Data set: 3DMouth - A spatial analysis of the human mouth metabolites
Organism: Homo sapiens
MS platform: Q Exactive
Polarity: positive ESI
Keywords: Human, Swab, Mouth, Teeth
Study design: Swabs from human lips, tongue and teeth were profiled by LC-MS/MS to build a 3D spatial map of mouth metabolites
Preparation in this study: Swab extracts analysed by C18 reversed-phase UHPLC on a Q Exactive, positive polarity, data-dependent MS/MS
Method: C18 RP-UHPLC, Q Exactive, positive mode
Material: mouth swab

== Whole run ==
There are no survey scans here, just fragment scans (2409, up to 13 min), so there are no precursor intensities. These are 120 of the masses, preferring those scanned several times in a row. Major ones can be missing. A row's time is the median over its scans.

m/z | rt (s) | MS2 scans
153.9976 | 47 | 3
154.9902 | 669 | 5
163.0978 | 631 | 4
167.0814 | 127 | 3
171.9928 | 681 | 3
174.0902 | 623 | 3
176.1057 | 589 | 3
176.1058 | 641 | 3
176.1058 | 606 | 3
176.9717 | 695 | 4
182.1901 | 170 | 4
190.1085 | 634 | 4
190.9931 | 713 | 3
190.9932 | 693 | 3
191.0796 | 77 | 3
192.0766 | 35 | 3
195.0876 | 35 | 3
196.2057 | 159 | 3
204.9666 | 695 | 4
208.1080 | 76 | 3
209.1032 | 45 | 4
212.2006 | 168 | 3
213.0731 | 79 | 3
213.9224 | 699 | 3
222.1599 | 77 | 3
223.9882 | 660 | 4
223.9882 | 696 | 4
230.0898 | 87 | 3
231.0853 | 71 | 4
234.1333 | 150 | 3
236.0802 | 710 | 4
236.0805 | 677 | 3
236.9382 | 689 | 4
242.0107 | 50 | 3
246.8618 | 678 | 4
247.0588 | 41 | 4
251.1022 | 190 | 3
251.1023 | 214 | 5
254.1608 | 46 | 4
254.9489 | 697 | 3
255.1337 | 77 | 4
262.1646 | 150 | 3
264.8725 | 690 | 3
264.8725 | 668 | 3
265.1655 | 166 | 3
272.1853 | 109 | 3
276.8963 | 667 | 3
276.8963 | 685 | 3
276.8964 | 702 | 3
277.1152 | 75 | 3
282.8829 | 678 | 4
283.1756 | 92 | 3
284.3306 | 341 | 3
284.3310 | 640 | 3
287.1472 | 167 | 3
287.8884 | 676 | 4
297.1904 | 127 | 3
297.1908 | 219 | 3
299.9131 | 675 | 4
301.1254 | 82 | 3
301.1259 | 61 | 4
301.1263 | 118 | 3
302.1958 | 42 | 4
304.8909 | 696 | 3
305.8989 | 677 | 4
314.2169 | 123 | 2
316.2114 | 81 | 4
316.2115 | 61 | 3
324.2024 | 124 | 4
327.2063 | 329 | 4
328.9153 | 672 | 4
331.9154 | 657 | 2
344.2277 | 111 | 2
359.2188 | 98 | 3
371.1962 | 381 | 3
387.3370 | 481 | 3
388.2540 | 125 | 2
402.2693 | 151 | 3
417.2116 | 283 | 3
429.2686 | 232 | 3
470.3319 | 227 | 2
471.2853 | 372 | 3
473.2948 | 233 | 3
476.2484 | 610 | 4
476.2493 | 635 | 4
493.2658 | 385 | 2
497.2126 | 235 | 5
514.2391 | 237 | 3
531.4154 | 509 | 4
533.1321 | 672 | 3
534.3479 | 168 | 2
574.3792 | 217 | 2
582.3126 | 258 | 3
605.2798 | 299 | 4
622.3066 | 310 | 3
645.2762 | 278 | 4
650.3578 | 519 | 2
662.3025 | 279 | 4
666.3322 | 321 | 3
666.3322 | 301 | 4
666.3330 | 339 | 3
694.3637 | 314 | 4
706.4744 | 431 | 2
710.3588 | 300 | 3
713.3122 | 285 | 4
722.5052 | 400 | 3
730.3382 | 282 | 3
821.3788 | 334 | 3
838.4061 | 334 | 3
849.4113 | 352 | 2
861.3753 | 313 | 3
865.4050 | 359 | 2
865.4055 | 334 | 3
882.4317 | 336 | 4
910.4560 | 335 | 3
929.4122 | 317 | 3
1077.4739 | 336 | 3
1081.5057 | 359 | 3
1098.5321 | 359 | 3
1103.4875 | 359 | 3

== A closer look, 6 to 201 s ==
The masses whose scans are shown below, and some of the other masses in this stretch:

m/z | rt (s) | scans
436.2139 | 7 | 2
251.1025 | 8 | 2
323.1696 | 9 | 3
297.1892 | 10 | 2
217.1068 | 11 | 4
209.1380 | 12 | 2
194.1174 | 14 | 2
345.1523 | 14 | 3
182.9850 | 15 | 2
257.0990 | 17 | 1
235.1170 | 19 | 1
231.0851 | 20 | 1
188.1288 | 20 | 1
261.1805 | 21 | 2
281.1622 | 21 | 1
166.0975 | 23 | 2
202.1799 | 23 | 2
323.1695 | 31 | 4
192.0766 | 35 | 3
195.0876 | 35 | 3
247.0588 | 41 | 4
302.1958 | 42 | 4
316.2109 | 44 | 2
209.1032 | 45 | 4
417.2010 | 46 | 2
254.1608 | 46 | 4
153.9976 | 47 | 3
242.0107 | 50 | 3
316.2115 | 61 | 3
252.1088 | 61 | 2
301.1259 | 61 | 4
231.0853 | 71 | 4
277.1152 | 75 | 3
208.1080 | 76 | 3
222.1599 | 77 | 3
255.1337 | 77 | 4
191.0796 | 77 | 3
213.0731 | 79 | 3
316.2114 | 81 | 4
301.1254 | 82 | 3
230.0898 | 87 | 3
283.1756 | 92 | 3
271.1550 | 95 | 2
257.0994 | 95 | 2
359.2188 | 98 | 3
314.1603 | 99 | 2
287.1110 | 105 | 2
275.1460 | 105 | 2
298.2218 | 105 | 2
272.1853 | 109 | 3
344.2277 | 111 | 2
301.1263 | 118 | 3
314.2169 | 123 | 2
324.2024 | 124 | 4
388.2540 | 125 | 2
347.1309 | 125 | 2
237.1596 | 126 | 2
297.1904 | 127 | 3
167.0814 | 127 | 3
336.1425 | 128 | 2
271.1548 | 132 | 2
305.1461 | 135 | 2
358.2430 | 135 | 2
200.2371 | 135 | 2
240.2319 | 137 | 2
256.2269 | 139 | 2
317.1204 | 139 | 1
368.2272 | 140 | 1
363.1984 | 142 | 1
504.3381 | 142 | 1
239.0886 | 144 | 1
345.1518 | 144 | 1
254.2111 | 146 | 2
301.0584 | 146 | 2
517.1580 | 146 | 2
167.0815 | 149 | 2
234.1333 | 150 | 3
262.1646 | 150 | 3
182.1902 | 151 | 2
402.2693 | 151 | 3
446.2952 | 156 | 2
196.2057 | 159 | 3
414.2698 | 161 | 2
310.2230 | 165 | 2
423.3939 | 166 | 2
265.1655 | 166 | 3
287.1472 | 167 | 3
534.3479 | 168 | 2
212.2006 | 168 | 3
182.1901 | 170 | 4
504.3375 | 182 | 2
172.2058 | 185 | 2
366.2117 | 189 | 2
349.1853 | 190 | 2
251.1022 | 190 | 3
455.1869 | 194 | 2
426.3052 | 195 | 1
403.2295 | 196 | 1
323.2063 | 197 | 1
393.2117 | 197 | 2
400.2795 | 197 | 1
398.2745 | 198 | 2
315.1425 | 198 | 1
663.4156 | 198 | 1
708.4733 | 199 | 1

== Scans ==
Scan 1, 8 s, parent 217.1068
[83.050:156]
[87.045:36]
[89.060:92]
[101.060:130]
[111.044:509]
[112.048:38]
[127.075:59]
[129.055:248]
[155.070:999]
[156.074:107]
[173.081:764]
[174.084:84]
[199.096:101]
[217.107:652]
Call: The ion is C10H17O5+. Possibly formed in the source.
Peak assignments: m/z 217.107 C10H17O5+ (precursor); m/z 199.096 C10H15O4+; m/z 129.055 C6H9O3+; m/z 127.075 C7H11O2+; m/z 111.044 C6H7O2+; m/z 101.060 C5H9O2+; m/z 89.060 C4H9O2+; m/z 83.050 C5H7O+

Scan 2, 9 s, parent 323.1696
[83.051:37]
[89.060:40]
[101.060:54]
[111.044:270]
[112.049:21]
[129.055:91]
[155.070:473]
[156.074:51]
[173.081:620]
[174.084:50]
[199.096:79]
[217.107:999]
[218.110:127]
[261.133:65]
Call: The ion is C14H27O8+.
Peak assignments: m/z 261.133 C12H21O6+; m/z 217.107 C10H17O5+; m/z 129.055 C6H9O3+; m/z 111.044 C6H7O2+; m/z 101.060 C5H9O2+; m/z 89.060 C4H9O2+

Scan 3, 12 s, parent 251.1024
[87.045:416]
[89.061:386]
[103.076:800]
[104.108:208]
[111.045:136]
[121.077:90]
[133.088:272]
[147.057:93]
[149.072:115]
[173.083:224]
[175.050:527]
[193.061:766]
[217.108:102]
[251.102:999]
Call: Best formula C12H14N2O4 as [M+H]+; not identified further.
Peak assignments: m/z 251.102 C12H15N2O4+ (precursor); m/z 193.061 C9H9N2O3+; m/z 175.050 C9H7N2O2+; m/z 149.072 C8H9N2O+; m/z 147.057 C8H7N2O+; m/z 121.077 C7H9N2+; m/z 111.045 C6H7O2+; m/z 103.076 C5H11O2+; m/z 89.061 C4H9O2+; m/z 87.045 C4H7O2+

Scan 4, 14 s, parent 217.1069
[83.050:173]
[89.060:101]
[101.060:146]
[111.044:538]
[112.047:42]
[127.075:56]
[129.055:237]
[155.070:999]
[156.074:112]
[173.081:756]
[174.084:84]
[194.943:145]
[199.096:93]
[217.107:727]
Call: The ion is C10H17O5+.
Peak assignments: m/z 217.107 C10H17O5+ (precursor); m/z 199.096 C10H15O4+; m/z 129.055 C6H9O3+; m/z 127.075 C7H11O2+; m/z 111.044 C6H7O2+; m/z 101.060 C5H9O2+; m/z 89.060 C4H9O2+; m/z 83.050 C5H7O+

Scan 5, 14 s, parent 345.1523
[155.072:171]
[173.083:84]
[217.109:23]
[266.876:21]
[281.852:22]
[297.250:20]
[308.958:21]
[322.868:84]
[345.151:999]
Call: Likely formula C14H26O8 ([M+Na]+, ion C14H26NaO8+). Class: Fatty Acyls. Another ion of the same compound would help confirm this.
Peak assignments: m/z 345.151 C14H26NaO8+ (precursor); m/z 217.109 C10H17O5+

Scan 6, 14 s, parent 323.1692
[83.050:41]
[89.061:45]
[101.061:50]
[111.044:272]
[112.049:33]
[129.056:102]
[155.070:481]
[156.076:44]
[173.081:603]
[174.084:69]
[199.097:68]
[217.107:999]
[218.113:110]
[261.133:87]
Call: The ion is C14H27O8+. Class: Fatty Acyls.
Peak assignments: m/z 261.133 C12H21O6+; m/z 217.107 C10H17O5+; m/z 129.056 C6H9O3+; m/z 111.044 C6H7O2+; m/z 101.061 C5H9O2+; m/z 89.061 C4H9O2+; m/z 83.050 C5H7O+

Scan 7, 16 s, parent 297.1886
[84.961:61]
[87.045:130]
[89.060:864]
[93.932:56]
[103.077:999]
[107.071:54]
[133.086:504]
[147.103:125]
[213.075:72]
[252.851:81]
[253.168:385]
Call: Likely formula C13H28O7 ([M+H]+, ion C13H29O7+). A better scan would help confirm this.
Peak assignments: m/z 147.103 C7H15O3+; m/z 107.071 C4H11O3+; m/z 103.077 C5H11O2+; m/z 89.060 C4H9O2+; m/z 87.045 C4H7O2+
Ranked candidates for C13H28O7 [M+H]+: hexaethylene glycol monomethyl ether, COCCOCCOCCOCCOCCOCCO, p=0.38; not listed, p=0.62

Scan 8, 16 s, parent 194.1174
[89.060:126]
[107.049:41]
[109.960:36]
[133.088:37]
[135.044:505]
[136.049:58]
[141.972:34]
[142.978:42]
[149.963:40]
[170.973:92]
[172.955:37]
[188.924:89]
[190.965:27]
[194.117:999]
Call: The ion is C11H16NO2+.
Peak assignments: m/z 194.117 C11H16NO2+ (precursor); m/z 135.044 C8H7O2+; m/z 107.049 C7H7O+

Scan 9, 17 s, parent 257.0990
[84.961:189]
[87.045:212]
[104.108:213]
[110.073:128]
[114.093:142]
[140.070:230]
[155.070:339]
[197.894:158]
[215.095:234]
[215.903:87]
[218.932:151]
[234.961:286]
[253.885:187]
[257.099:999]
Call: The ion is C10H18NaO6+. Another ion of the same compound would help confirm this. Much of the strong signal is not assigned to this ion.

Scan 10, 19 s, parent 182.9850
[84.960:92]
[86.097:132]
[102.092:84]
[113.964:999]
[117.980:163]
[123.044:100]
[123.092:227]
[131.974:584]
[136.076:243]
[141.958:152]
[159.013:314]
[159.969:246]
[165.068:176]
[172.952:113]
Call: Reads as inorganic or metal-containing ion. A better scan would help confirm this.

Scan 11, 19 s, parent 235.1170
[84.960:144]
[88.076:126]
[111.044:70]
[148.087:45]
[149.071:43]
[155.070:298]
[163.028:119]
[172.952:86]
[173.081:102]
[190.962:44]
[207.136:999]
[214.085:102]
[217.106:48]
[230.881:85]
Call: Likely formula C10H18O6 ([M+H]+, ion C10H19O6+). Much of the strong signal is not assigned to this ion.

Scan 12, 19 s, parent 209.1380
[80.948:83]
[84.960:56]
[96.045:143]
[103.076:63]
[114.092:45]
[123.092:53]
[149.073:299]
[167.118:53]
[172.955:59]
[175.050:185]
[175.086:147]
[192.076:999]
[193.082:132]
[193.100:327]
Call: The ion is C9H21O5+. A better scan would help confirm this. Much of the strong signal is not assigned to this ion.

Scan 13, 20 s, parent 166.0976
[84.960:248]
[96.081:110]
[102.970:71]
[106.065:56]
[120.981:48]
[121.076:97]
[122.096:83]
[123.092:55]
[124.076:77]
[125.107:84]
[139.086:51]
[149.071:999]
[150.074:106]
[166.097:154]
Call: Likely formula C8H11N3O ([M+H]+, ion C8H12N3O+).
Peak assignments: m/z 166.097 C8H12N3O+ (precursor); m/z 149.071 C8H9N2O+; m/z 139.086 C7H11N2O+; m/z 124.076 C7H10NO+; m/z 123.092 C7H11N2+; m/z 121.076 C7H9N2+; m/z 106.065 C7H8N+; m/z 96.081 C6H10N+
Ranked candidates for C8H11N3O [M+H]+: (3-amino-4-methylphenyl)urea, Cc1ccc(NC(N)=O)cc1N, p=0.17; (5-amino-2-methylphenyl)urea, Cc1ccc(N)cc1NC(N)=O, p=0.03; not listed, p=0.80

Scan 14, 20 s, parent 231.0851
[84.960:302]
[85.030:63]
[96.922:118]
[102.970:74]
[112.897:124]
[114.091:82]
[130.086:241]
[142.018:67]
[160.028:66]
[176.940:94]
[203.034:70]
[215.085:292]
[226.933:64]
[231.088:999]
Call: Best ion formula, uncertain: C9H12N4NaO2+. Another ion of the same compound would help confirm this.

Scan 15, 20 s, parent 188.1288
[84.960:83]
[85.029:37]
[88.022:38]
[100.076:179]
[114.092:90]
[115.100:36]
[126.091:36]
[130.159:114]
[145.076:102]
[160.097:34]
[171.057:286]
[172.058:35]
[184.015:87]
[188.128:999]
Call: Best ion formula, uncertain: C9H18NO3+.

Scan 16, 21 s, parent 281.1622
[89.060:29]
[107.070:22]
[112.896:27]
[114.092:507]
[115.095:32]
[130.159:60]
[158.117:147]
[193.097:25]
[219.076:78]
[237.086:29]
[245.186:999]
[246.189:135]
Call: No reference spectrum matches. Formula: undetermined. Precursor loses HCl to 245.186. Fragments with one fitting formula: 130.159 C8H20N+.

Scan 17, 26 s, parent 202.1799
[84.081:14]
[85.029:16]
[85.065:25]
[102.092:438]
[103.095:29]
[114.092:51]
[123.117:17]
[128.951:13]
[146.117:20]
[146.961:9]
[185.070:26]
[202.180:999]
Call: [M+H]+ of 4-Hydroxy-1-(2-hydroxyethyl)-2,2,6,6-tetramethylpiperidine (C11H23NO2); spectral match. CC1(C)CC(O)CC(C)(C)N1CCO Regioisomers cannot be ruled out by MS2.
Peak assignments: m/z 202.180 C11H24NO2+ (precursor); m/z 146.117 C7H16NO2+; m/z 123.117 C9H15+; m/z 102.092 C5H12NO+; m/z 85.065 C5H9O+; m/z 84.081 C5H10N+ tetrahydropyridinium (piperidine type)

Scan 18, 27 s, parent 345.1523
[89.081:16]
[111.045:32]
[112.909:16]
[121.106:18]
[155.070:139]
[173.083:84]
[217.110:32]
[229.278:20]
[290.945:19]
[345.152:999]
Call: The ion is C14H26NaO8+. Another ion of the same compound would help confirm this.
Peak assignments: m/z 345.152 C14H26NaO8+ (precursor); m/z 111.045 C6H7O2+

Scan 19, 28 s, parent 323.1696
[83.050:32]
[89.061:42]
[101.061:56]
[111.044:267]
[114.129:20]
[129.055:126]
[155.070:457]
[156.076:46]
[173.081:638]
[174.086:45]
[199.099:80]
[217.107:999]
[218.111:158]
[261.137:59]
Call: The ion is C14H27O8+. Class: Fatty Acyls.
Peak assignments: m/z 217.107 C10H17O5+; m/z 129.055 C6H9O3+; m/z 111.044 C6H7O2+; m/z 101.061 C5H9O2+; m/z 89.061 C4H9O2+

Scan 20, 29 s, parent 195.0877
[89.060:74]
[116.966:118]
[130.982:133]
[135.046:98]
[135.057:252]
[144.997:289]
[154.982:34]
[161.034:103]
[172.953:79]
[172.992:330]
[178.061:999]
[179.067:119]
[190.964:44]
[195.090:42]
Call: The ion is C8H11N4O2+.
Peak assignments: m/z 195.090 C8H11N4O2+ (precursor); m/z 178.061 C8H8N3O2+; m/z 135.057 C7H7N2O+
Ranked candidates for C8H10N4O2 [M+H]+: [3-(carbamoylamino)phenyl]urea, NC(=O)Nc1cccc(NC(N)=O)c1, p=0.38; 3-(2-carbamoylhydrazinyl)benzamide, NC(=O)NNc1cccc(C(N)=O)c1, p=0.04; not listed, p=0.58

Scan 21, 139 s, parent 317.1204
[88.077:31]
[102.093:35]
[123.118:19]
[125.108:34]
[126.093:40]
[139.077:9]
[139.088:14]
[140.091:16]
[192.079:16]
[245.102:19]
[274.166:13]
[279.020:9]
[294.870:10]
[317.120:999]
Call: Best ion formula, uncertain: C12H22NaO8+. A better scan would help confirm this.

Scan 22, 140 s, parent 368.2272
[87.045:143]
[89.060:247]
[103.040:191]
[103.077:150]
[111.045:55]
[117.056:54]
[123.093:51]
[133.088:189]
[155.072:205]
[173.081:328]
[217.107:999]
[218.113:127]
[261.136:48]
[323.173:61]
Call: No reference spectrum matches. Formula: undetermined. Fragments with one fitting formula: 123.093 C7H11N2+, 89.060 C4H9O2+, 87.045 C4H7O2+. Possible markers: 89.060 (polyethylene glycol unit).

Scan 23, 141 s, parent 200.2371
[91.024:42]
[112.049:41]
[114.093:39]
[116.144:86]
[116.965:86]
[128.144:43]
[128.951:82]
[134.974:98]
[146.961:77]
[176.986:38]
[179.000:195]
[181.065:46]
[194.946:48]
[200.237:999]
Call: Best ion formula, uncertain: C13H30N+.

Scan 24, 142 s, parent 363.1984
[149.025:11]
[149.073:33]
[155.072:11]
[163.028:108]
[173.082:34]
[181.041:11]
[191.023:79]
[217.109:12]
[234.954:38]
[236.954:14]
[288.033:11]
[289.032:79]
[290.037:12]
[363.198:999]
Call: The ion is C15H32NaO8+. Another ion of the same compound would help confirm this.

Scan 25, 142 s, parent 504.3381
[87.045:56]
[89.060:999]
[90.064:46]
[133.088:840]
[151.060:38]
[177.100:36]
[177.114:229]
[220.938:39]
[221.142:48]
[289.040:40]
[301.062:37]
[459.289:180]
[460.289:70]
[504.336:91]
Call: Tentatively CCOCCOCCOCCOCCOCCOCCOCCOCCOCCOCCO (C22H46O11, [M+NH4]+).
Peak assignments: m/z 504.336 C22H50NO11+ (precursor); m/z 177.114 C8H17O4+; m/z 89.060 C4H9O2+; m/z 87.045 C4H7O2+
Ranked candidates for C22H46O11 [M+NH4]+: CCOCCOCCOCCOCCOCCOCCOCCOCCOCCOCCO, p=0.63; OCCOCCOCCOCCOCCCCOCCOCCOCCOCCOCCO, p=0.03; not listed, p=0.34

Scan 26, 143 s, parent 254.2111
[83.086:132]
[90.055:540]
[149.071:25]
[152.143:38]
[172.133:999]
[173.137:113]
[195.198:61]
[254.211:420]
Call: Best ion formula, uncertain: C15H28NO2+.
Peak assignments: m/z 254.211 C15H28NO2+ (precursor); m/z 172.133 C9H18NO2+; m/z 90.055 C3H8NO2+; m/z 83.086 C6H11+

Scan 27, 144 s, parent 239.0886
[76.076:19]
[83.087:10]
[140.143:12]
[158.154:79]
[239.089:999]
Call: The ion is C10H16NaO5+. Another ion of the same compound would help confirm this.

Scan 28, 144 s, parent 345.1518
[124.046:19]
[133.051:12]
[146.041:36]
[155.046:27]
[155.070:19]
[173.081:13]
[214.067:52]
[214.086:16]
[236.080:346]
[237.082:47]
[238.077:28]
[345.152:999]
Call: Best ion formula, uncertain: C14H26NaO8+. A better scan would help confirm this.

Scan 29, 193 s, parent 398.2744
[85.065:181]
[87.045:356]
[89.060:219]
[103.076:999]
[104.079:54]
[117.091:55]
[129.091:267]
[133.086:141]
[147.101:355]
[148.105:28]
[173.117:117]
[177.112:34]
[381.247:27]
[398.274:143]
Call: Tentatively C=CCOCCOCCOCCOCCOCCOCCOCCOC (C18H36O8, [M+NH4]+).
Peak assignments: m/z 398.274 C18H40NO8+ (precursor); m/z 173.117 C9H17O3+; m/z 147.101 C7H15O3+; m/z 129.091 C7H13O2+; m/z 117.091 C6H13O2+; m/z 103.076 C5H11O2+; m/z 89.060 C4H9O2+; m/z 87.045 C4H7O2+; m/z 85.065 C5H9O+
Ranked candidates for C18H36O8 [M+NH4]+: C=CCOCCOCCOCCOCCOCCOCCOCCOC, p=0.69; not listed, p=0.31

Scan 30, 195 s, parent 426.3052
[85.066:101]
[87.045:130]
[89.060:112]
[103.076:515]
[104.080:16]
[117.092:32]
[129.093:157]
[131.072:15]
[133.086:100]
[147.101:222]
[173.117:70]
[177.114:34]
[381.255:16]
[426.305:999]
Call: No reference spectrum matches. Tentative formulas, best first: C20H44NO8+ 0.29. Fragments with one fitting formula: 129.093 C7H13O2+, 89.060 C4H9O2+, 87.045 C4H7O2+. Possible markers: 89.060 (polyethylene glycol unit).

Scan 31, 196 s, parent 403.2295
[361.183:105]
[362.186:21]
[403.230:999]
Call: Elutes with scan 29, and the two masses fit one molecule, C18H36O8, as [M+NH4]+ there and [M+Na]+ here. That would make the ion C18H36NaO8+.
Peak assignments: m/z 403.230 C18H36NaO8+ (precursor); m/z 361.183 C15H30NaO8+

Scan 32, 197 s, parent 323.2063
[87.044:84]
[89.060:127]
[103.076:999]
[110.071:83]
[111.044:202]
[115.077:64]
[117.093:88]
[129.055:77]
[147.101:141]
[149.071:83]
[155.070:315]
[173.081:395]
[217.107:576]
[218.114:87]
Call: Likely formula C15H30O7 ([M+H]+, ion C15H31O7+).
Peak assignments: m/z 147.101 C7H15O3+; m/z 129.055 C6H9O3+; m/z 117.093 C6H13O2+; m/z 115.077 C6H11O2+; m/z 111.044 C6H7O2+; m/z 103.076 C5H11O2+; m/z 89.060 C4H9O2+; m/z 87.044 C4H7O2+

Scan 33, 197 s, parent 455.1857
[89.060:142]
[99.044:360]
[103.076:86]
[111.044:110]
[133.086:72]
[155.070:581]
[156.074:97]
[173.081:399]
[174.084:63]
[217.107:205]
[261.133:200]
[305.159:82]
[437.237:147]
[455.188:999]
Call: Tentatively Lactone G (AA-DEG), O=C1CCCCC(=O)OCCOCCO1 (C10H16O5, [2M+Na]+). Another ion of the same compound would help confirm this.
Peak assignments: m/z 455.188 C20H32NaO10+ (precursor); m/z 111.044 C6H7O2+; m/z 103.076 C5H11O2+; m/z 99.044 C5H7O2+; m/z 89.060 C4H9O2+

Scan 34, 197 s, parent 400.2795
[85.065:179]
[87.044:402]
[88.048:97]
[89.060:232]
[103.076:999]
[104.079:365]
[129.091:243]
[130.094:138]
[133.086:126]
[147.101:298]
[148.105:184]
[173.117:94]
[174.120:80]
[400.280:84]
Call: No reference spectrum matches. Formula: undetermined. Fragments with one fitting formula: 89.060 C4H9O2+, 87.044 C4H7O2+. Possible markers: 89.060 (polyethylene glycol unit).

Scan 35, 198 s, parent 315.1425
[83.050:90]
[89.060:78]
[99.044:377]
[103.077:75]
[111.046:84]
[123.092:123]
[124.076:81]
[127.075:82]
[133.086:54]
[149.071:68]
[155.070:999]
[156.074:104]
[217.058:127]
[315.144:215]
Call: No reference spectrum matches. Formula: undetermined. Fragments with one fitting formula: 111.046 C6H7O2+, 89.060 C4H9O2+.

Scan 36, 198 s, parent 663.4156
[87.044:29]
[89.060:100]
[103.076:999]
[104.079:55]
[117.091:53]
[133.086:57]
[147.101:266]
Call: Tentatively COCCOCCOCCOCCOCCOCCOCCOCCOCCOCCOCCOCCOCCOCCOC (C30H62O15, [M+H]+).
Peak assignments: m/z 147.101 C7H15O3+; m/z 117.091 C6H13O2+; m/z 103.076 C5H11O2+; m/z 89.060 C4H9O2+
Ranked candidates for C30H62O15 [M+H]+: COCCOCCOCCOCCOCCOCCOCCOCCOCCOCCOCCOCCOCCOCCOC, p=0.61; not listed, p=0.39

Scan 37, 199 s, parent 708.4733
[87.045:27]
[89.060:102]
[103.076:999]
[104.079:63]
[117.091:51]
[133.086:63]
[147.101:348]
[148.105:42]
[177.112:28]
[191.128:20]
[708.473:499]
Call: Best ion formula, uncertain: C32H70NO15+.
Peak assignments: m/z 708.473 C32H70NO15+ (precursor); m/z 147.101 C7H15O3+; m/z 117.091 C6H13O2+; m/z 103.076 C5H11O2+; m/z 89.060 C4H9O2+
Ranked candidates for C32H66O15 [M+NH4]+: COCCOCCOCCOCCOCCOCCOCCOCCOCCOCCOCCOCCOCCOCCOC(C)C (in silico), p=0.05; COCCOCCOCCOCCOCC(C)(COCCOCCOCCOCCOC)COCCOCCOCCOCCOC, p=0.04; CCCOCCOCCOCCOCCOCCOCCOCCOCCOCCOCCOCCOCCOCCOCCOC (in silico), p=0.04; not listed, p=0.87

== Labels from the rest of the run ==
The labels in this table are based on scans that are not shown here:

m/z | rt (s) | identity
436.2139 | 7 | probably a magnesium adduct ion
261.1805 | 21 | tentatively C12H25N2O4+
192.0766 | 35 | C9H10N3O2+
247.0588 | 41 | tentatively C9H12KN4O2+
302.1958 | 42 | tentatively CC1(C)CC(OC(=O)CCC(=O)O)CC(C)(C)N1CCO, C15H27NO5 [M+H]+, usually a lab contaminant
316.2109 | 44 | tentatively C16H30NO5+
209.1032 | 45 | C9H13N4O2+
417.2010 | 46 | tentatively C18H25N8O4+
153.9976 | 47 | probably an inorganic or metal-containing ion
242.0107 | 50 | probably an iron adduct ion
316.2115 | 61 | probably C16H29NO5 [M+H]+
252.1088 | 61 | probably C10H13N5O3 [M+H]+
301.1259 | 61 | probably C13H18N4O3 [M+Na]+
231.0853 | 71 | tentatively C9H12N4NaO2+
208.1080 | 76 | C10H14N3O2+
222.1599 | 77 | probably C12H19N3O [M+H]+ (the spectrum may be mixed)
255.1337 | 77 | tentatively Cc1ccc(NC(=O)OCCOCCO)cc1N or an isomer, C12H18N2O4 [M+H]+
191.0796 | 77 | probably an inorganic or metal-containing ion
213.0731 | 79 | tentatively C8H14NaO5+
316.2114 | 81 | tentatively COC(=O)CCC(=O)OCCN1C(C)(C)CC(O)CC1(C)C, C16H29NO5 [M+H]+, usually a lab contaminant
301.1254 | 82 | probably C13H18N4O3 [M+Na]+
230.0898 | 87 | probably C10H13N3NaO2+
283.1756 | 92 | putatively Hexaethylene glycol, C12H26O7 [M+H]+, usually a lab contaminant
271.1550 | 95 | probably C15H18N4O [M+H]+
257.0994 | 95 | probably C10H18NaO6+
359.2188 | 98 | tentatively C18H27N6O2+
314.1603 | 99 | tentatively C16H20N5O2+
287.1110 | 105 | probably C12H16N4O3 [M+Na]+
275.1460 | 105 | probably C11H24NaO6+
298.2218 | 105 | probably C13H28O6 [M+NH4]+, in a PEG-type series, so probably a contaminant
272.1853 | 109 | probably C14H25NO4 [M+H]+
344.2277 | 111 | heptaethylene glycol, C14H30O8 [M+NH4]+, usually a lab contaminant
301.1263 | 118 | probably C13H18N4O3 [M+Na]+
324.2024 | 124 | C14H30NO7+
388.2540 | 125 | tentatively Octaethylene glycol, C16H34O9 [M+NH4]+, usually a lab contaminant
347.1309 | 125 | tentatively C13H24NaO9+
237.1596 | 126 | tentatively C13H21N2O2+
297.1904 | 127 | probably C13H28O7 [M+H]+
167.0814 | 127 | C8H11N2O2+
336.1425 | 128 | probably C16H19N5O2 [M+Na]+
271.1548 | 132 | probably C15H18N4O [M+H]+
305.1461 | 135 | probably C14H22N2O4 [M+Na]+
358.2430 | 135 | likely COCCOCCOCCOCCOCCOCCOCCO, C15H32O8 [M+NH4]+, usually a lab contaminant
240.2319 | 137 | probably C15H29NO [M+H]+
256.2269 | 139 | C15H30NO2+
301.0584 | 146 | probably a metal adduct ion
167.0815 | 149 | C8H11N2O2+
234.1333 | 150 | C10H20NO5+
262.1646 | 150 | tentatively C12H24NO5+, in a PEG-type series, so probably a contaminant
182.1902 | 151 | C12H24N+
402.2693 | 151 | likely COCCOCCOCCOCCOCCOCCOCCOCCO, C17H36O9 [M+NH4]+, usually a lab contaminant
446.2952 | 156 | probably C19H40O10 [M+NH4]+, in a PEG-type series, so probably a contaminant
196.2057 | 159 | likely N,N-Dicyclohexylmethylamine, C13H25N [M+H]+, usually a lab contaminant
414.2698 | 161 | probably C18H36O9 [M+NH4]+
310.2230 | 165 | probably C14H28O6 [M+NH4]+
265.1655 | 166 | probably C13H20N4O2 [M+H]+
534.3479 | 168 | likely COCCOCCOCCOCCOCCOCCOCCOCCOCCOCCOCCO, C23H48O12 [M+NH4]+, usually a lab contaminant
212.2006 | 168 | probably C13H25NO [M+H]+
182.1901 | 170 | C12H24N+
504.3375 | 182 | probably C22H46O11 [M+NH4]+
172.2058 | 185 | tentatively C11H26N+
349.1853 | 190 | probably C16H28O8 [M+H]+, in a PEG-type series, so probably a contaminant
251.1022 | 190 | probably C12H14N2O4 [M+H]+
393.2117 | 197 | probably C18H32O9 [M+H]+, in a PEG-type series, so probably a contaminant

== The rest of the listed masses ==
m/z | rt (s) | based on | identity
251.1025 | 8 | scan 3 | probably C12H14N2O4 [M+H]+
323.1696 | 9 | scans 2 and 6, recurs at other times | C14H27O8+ (perhaps background, or a peak's tail)
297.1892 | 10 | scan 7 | probably C13H28O7 [M+H]+
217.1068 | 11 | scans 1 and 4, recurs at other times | C10H17O5+ (perhaps background, or a peak's tail)
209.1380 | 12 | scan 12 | probably C9H21O5+ (the spectrum may be mixed)
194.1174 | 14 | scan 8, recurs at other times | C11H16NO2+ (perhaps background, or a peak's tail)
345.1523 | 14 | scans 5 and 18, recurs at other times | probably C14H26O8 [M+Na]+ (perhaps background, or a peak's tail)
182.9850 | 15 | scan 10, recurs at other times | probably an inorganic or metal-containing ion (perhaps background, or a peak's tail)
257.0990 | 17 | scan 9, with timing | probably [M+Na]+ of the molecule that gives 235.1170 (C10H18O6)
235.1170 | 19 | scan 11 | probably C10H18O6 [M+H]+ (the spectrum may be mixed)
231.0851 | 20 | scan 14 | tentatively C9H12N4NaO2+
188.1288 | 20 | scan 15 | tentatively C9H18NO3+
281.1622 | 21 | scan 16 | unassigned
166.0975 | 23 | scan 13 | probably C8H11N3O [M+H]+
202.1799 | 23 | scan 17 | putatively 4-Hydroxy-1-(2-hydroxyethyl)-2,2,6,6-tetramethylpiperidine, C11H23NO2 [M+H]+, usually a lab contaminant
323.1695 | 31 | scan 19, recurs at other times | C14H27O8+ (perhaps background, or a peak's tail)
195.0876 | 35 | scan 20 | C8H11N4O2+
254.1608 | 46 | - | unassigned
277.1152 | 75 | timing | probably [M+Na]+ of the molecule that gives 255.1337 (tentatively Cc1ccc(NC(=O)OCCOCCO)cc1N or an isomer)
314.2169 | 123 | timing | probably [M+NH4]+ of the molecule that gives 297.1904 (C13H28O7)
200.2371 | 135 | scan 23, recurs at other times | tentatively C13H30N+ (perhaps background, or a peak's tail)
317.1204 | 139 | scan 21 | tentatively C12H22NaO8+
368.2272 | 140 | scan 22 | unassigned
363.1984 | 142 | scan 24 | probably C15H32NaO8+
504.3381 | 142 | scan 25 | tentatively CCOCCOCCOCCOCCOCCOCCOCCOCCOCCOCCO, C22H46O11 [M+NH4]+, usually a lab contaminant
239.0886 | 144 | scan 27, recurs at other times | probably C10H16NaO5+ (perhaps background, or a peak's tail)
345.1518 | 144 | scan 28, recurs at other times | tentatively C14H26NaO8+ (perhaps background, or a peak's tail)
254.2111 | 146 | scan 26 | tentatively C15H28NO2+
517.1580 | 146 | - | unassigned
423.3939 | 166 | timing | probably [2M+H]+ of the molecule that gives 212.2006 (C13H25NO)
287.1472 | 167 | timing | probably [M+Na]+ of the molecule that gives 265.1655 (C13H20N4O2)
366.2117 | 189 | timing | probably [M+NH4]+ of the molecule that gives 349.1853 (C16H28O8), in a PEG-type series, so probably a contaminant
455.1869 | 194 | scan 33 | tentatively Lactone G (AA-DEG), C10H16O5 [2M+Na]+, usually a lab contaminant
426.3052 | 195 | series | probably a PEG-type polymer or detergent, one of a series with steps of C2H4O
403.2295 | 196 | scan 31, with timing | probably [M+Na]+ of the molecule that gives 398.2745 (tentatively C=CCOCCOCCOCCOCCOCCOCCOCCOC), usually a lab contaminant
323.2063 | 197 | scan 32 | probably C15H30O7 [M+H]+
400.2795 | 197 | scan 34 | unassigned
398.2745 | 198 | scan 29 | tentatively C=CCOCCOCCOCCOCCOCCOCCOCCOC, C18H36O8 [M+NH4]+, usually a lab contaminant
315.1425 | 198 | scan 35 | unassigned
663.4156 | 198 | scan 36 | tentatively COCCOCCOCCOCCOCCOCCOCCOCCOCCOCCOCCOCCOCCOCCOC, C30H62O15 [M+H]+, usually a lab contaminant
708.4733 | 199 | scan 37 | tentatively C32H70NO15+, in a PEG-type series, so probably a contaminant

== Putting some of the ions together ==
- At 19 s, 2 masses probably come from one molecule, C10H18O6: 235.1170 [M+H]+ and 257.0990 [M+Na]+.
- At 77 s, 2 masses probably come from one molecule, tentatively Cc1ccc(NC(=O)OCCOCCO)cc1N or an isomer (C12H18N2O4): 255.1337 [M+H]+ and 277.1152 [M+Na]+.
- At 127 s, 2 masses probably come from one molecule, C13H28O7: 297.1904 [M+H]+ and 314.2169 [M+NH4]+.
- At 166 s, 2 masses probably come from one molecule, C13H20N4O2: 265.1655 [M+H]+ and 287.1472 [M+Na]+.
- At 168 s, 2 masses probably come from one molecule, C13H25NO: 212.2006 [M+H]+ and 423.3939 [2M+H]+.
- At 190 s, 2 masses probably come from one molecule, C16H28O8, in a PEG-type series, so probably a contaminant: 349.1853 [M+H]+ and 366.2117 [M+NH4]+.
- At 198 s, 2 masses probably come from one molecule, tentatively C=CCOCCOCCOCCOCCOCCOCCOCCOC (C18H36O8), usually a lab contaminant: 398.2745 [M+NH4]+ and 403.2295 [M+Na]+.